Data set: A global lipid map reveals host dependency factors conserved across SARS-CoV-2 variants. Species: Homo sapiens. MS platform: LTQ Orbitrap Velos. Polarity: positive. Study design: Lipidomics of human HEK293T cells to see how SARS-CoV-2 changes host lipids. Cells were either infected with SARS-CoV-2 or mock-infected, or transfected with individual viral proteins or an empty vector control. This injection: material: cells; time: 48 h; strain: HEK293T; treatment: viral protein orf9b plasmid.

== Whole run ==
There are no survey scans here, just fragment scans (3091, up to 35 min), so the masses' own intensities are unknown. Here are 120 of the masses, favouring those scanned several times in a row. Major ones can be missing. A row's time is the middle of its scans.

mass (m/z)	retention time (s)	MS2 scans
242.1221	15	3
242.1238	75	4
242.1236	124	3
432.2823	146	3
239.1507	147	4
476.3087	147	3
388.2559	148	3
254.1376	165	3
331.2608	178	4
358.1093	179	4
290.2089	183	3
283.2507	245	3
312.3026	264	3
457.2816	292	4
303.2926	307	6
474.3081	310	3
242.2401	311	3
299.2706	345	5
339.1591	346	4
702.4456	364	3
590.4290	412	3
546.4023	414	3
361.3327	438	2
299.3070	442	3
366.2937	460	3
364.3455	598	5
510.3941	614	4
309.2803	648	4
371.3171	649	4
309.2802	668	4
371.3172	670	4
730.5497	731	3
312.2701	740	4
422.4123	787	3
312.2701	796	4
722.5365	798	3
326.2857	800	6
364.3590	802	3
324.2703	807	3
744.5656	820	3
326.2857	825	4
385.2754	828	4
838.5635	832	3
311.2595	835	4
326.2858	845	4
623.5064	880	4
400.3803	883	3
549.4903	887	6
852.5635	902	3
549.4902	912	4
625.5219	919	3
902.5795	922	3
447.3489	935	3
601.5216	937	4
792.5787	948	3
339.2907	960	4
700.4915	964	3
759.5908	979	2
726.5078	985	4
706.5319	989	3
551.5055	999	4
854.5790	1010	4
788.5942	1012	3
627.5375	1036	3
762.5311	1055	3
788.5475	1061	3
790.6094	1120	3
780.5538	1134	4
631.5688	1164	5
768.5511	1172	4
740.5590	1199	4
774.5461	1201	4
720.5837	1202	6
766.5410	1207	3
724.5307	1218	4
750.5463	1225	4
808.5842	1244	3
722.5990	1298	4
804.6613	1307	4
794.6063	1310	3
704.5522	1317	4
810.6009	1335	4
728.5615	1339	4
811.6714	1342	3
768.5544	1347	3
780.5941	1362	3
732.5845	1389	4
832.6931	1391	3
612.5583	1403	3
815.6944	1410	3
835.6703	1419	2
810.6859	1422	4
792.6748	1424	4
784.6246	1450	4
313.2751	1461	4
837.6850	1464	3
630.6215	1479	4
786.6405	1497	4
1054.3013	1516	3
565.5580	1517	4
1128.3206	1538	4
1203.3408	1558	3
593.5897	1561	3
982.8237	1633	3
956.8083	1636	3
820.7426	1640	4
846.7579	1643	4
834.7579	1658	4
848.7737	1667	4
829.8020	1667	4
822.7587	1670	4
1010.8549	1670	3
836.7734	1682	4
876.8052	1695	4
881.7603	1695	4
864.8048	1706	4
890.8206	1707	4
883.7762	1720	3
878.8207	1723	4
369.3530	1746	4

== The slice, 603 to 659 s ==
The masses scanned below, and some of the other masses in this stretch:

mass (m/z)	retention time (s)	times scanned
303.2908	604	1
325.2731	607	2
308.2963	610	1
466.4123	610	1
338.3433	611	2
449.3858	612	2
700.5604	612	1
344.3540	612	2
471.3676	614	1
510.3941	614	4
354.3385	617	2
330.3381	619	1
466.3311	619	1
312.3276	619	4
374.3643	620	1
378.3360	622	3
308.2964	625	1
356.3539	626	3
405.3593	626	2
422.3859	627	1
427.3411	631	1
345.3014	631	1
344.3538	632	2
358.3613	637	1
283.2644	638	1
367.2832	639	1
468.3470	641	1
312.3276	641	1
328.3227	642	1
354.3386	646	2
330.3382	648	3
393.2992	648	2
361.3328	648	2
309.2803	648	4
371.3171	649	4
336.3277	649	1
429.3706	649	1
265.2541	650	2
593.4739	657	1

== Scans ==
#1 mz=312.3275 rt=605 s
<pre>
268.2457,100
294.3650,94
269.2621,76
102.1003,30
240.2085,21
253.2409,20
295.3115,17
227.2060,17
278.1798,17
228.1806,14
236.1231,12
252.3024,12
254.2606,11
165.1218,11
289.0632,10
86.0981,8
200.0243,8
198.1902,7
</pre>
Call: Best ion formula, uncertain: C20H42NO+. This scan alone may not settle the call. Some main peaks are unassigned, so the spectrum may be mixed.

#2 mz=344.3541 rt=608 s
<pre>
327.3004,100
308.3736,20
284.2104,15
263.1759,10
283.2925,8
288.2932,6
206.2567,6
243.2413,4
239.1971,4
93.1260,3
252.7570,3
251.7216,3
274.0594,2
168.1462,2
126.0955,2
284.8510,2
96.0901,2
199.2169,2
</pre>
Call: Best ion formula, uncertain: C21H46NO2+. This scan alone may not settle the call. Some main peaks are unassigned, so the spectrum may be mixed.

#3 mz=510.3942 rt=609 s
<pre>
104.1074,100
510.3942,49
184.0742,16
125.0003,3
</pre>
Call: Likely the lipid LPC O-18:0 (C26H56NO6P, [M+H]+). Estimated probability 0.75.
Assigned peaks:
510.3942 precursor
184.0742 C5H15NO4P+
104.1074 C5H14NO+

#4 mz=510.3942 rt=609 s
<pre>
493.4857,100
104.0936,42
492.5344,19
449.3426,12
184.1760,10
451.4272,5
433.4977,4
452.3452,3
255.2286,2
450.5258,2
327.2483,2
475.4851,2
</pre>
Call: Best ion formula, uncertain: C26H57NO6P+. This scan alone may not settle the call. Some main peaks are unassigned, so the spectrum may be mixed.

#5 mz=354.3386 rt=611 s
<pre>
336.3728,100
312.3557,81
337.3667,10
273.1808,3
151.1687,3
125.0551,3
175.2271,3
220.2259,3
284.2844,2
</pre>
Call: Best ion formula, uncertain: C22H44NO2+. This scan alone may not settle the call. Some main peaks are unassigned, so the spectrum may be mixed.

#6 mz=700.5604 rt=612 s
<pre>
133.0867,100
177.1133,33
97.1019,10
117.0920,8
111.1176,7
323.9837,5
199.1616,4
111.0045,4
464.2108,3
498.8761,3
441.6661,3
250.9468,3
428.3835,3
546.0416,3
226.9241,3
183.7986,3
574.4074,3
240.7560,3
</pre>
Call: By mass alone: 133.0867 C6H13O3+, 117.0920 C6H13O2+, 111.1176 C8H15+, 97.1019 C7H13+. Often a marker: 133.0867 (polyethylene glycol unit); isomers are possible.

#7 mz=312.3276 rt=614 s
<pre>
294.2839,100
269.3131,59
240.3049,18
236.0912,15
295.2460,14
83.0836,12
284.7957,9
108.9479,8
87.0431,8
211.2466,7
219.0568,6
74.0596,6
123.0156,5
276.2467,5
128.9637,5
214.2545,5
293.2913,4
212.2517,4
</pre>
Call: Best ion formula, uncertain: C20H42NO+. This scan alone may not settle the call. Some main peaks are unassigned, so the spectrum may be mixed.

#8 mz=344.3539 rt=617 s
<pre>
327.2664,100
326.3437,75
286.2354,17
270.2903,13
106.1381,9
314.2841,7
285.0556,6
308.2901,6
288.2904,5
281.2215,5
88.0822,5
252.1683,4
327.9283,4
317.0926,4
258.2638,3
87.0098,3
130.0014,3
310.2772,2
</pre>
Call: Best ion formula, uncertain: C21H46NO2+. Some main peaks are unassigned, so the spectrum may be mixed.

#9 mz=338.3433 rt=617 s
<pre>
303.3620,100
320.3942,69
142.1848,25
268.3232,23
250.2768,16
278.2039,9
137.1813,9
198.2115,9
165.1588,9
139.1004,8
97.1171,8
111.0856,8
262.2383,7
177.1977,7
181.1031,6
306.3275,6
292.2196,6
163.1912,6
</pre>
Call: Best ion formula, uncertain: C22H44NO+. This scan alone may not settle the call. Some main peaks are unassigned, so the spectrum may be mixed.

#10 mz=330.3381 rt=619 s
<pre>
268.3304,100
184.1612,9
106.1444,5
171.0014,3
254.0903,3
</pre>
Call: The ion is C20H44NO2+. Some main peaks are unassigned, so the spectrum may be mixed.

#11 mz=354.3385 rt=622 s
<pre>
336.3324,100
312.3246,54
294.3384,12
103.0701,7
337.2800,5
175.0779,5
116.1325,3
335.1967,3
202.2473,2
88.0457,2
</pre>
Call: Best ion formula, uncertain: C22H44NO2+. This scan alone may not settle the call.

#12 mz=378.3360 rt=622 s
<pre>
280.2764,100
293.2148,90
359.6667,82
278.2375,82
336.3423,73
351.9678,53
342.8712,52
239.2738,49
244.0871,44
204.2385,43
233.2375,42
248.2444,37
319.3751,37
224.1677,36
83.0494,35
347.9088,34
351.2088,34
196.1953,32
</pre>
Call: Best ion formula, uncertain: C22H45NNaO2+. This ion alone may not settle the call. Some main peaks are unassigned, so the spectrum may be mixed.

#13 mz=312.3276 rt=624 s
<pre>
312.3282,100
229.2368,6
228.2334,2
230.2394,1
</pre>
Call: Best ion formula, uncertain: C20H42NO+. This ion alone may not settle the call.

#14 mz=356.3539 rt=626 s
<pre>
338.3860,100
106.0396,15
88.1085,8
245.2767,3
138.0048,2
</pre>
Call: Best ion formula, uncertain: C22H46NO2+. Some main peaks are unassigned, so the spectrum may be mixed.

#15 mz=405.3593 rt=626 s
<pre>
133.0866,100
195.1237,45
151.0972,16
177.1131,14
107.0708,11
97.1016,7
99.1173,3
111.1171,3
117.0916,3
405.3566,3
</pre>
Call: Likely formula C23H48O5 ([M+H]+, ion C23H49O5+). Estimated probability 0.99. Class: Organooxygen compounds.
Assigned peaks:
405.3566 precursor
195.1237 C8H19O5+
151.0972 C6H15O4+
107.0708 C4H11O3+
97.1016 C7H13+

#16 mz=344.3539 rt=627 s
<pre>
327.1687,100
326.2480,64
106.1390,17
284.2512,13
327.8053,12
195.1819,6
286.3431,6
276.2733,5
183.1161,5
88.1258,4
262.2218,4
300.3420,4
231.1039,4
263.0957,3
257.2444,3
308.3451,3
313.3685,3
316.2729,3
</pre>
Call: The ion is C21H46NO2+. This scan alone may not settle the call. Some main peaks are unassigned, so the spectrum may be mixed.

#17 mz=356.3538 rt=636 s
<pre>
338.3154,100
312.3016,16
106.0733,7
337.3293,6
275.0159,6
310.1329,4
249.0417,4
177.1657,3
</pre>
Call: The ion is C22H46NO2+. This scan alone may not settle the call.

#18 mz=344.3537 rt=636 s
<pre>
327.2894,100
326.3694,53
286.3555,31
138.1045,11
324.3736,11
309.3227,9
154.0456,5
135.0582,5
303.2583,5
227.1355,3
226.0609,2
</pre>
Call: Best ion formula, uncertain: C21H46NO2+. This scan alone may not settle the call. Some main peaks are unassigned, so the spectrum may be mixed.

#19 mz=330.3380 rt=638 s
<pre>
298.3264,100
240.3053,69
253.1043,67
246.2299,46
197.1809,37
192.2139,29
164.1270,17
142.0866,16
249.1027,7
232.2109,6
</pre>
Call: Best ion formula, uncertain: C20H44NO2+. Some main peaks are unassigned, so the spectrum may be mixed.

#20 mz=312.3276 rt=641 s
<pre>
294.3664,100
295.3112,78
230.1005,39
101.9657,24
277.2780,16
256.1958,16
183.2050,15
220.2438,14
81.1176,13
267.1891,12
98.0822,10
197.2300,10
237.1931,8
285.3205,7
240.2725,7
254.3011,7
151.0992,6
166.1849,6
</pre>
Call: Best ion formula, uncertain: C20H42NO+. This scan alone may not settle the call. Some main peaks are unassigned, so the spectrum may be mixed.

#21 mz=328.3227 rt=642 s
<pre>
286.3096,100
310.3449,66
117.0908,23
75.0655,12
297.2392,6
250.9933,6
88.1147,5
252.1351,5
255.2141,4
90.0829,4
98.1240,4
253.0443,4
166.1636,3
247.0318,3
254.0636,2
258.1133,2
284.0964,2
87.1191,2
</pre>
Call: Best ion formula, uncertain: C20H42NO2+.

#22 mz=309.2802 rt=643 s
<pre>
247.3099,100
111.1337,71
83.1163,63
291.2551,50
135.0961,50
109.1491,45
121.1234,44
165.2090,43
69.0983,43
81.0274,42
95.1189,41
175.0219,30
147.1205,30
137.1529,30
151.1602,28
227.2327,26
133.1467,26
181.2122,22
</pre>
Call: Best ion formula, uncertain: C20H37O2+. Some main peaks are unassigned, so the spectrum may be mixed.

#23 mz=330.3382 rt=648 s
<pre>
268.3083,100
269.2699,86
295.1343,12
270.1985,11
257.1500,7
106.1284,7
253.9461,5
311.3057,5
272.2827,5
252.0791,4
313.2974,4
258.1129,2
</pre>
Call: Best ion formula, uncertain: C20H44NO2+. Some main peaks are unassigned, so the spectrum may be mixed.

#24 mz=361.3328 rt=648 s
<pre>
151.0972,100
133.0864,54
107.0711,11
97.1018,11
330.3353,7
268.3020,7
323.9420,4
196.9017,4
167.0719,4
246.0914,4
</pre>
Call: Tentatively 2-[2-(2-pentadecoxyethoxy)ethoxy]ethanol, CCCCCCCCCCCCCCCOCCOCCOCCO or a related isomer (C21H44O4, [M+H]+). Estimated probability 0.52. Class: Organooxygen compounds.
Assigned peaks:
151.0972 C6H15O4+
107.0711 C4H11O3+
97.1018 C7H13+
Chance of each structure for C21H44O4 [M+H]+:
2-[2-(2-pentadecoxyethoxy)ethoxy]ethanol, CCCCCCCCCCCCCCCOCCOCCOCCO 0.30
other 0.70

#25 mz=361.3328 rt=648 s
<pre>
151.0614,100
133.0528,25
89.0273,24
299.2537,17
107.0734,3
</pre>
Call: The ion is C21H45O4+. This scan alone may not settle the call. Some main peaks are unassigned, so the spectrum may be mixed.

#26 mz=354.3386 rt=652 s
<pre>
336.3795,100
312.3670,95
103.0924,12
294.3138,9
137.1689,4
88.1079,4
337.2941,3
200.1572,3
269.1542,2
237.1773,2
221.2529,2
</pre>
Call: Best ion formula, uncertain: C22H44NO2+. Some main peaks are unassigned, so the spectrum may be mixed.

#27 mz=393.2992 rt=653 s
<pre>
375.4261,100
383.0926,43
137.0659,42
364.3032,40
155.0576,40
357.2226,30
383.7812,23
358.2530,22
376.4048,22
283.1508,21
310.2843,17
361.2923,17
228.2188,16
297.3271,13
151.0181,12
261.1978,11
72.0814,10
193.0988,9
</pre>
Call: The ion is C22H42NaO4+. This ion alone may not settle the call. Some main peaks are unassigned, so the spectrum may be mixed.

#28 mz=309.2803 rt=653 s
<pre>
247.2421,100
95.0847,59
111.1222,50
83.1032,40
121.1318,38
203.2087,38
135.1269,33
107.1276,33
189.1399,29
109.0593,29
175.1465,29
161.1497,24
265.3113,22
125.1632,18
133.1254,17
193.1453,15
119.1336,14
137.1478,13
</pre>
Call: Best ion formula, uncertain: C20H37O2+. Some main peaks are unassigned, so the spectrum may be mixed.

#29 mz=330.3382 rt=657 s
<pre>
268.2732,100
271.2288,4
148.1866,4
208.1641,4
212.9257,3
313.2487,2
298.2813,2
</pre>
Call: Best ion formula, uncertain: C20H44NO2+. Some main peaks are unassigned, so the spectrum may be mixed.

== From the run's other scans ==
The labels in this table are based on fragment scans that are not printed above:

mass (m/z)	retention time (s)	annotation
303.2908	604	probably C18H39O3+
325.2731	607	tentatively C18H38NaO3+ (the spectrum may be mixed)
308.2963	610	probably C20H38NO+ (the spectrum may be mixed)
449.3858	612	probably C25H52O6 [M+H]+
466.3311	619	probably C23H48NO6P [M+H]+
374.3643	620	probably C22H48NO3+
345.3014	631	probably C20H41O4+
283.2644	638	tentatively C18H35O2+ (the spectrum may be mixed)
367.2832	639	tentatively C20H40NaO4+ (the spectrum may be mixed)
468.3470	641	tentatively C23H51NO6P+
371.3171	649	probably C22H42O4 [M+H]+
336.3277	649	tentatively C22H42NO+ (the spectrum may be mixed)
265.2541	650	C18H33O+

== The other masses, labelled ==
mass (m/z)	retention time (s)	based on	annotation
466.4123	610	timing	probably [M+NH4]+ of the molecule that gives 449.3858 (C25H52O6)
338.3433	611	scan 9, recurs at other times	tentatively C22H44NO+ (the spectrum may be mixed) (perhaps background, or a peak's tail)
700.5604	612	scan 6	no label
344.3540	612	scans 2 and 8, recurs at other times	tentatively C21H46NO2+ (the spectrum may be mixed) (perhaps background, or a peak's tail)
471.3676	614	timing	probably [M+Na]+ of the molecule that gives 449.3858 (C25H52O6)
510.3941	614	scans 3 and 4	likely LPC O-18:0, C26H56NO6P [M+H]+
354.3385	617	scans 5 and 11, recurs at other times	tentatively C22H44NO2+ (the spectrum may be mixed) (perhaps background, or a peak's tail)
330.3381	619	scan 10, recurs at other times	probably C20H44NO2+ (the spectrum may be mixed) (perhaps background, or a peak's tail)
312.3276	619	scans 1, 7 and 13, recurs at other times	tentatively C20H42NO+ (the spectrum may be mixed) (perhaps background, or a peak's tail)
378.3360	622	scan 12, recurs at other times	tentatively C22H45NNaO2+ (the spectrum may be mixed) (perhaps background, or a peak's tail)
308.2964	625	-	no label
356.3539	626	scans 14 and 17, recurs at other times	tentatively C22H46NO2+ (the spectrum may be mixed) (perhaps background, or a peak's tail)
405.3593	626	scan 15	probably C23H48O5 [M+H]+
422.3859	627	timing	probably [M+NH4]+ of the molecule that gives 405.3593 (C23H48O5)
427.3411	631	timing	probably [M+Na]+ of the molecule that gives 405.3593 (C23H48O5)
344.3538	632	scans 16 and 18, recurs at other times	probably C21H46NO2+ (the spectrum may be mixed) (perhaps background, or a peak's tail)
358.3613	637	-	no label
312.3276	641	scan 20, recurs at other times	tentatively C20H42NO+ (the spectrum may be mixed) (perhaps background, or a peak's tail)
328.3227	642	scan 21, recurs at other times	tentatively C20H42NO2+ (perhaps background, or a peak's tail)
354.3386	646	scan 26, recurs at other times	tentatively C22H44NO2+ (the spectrum may be mixed) (perhaps background, or a peak's tail)
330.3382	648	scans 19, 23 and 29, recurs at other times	tentatively C20H44NO2+ (the spectrum may be mixed) (perhaps background, or a peak's tail)
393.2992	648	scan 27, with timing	probably [M+Na]+ of the molecule that gives 371.3171 (C22H42O4)
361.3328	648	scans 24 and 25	tentatively 2-[2-(2-pentadecoxyethoxy)ethoxy]ethanol or an isomer, C21H44O4 [M+H]+, usually a lab contaminant
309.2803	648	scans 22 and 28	tentatively C20H37O2+ (the spectrum may be mixed)
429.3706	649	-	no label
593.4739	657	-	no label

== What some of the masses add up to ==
- At 612 s, 3 masses probably come from one molecule, C25H52O6: 449.3858 [M+H]+, 471.3676 [M+Na]+ and 466.4123 [M+NH4]+.
- At 626 s, 3 masses probably come from one molecule, C23H48O5: 405.3593 [M+H]+, 427.3411 [M+Na]+ and 422.3859 [M+NH4]+.
- At 649 s, 2 masses probably come from one molecule, C22H42O4: 371.3171 [M+H]+ and 393.2992 [M+Na]+.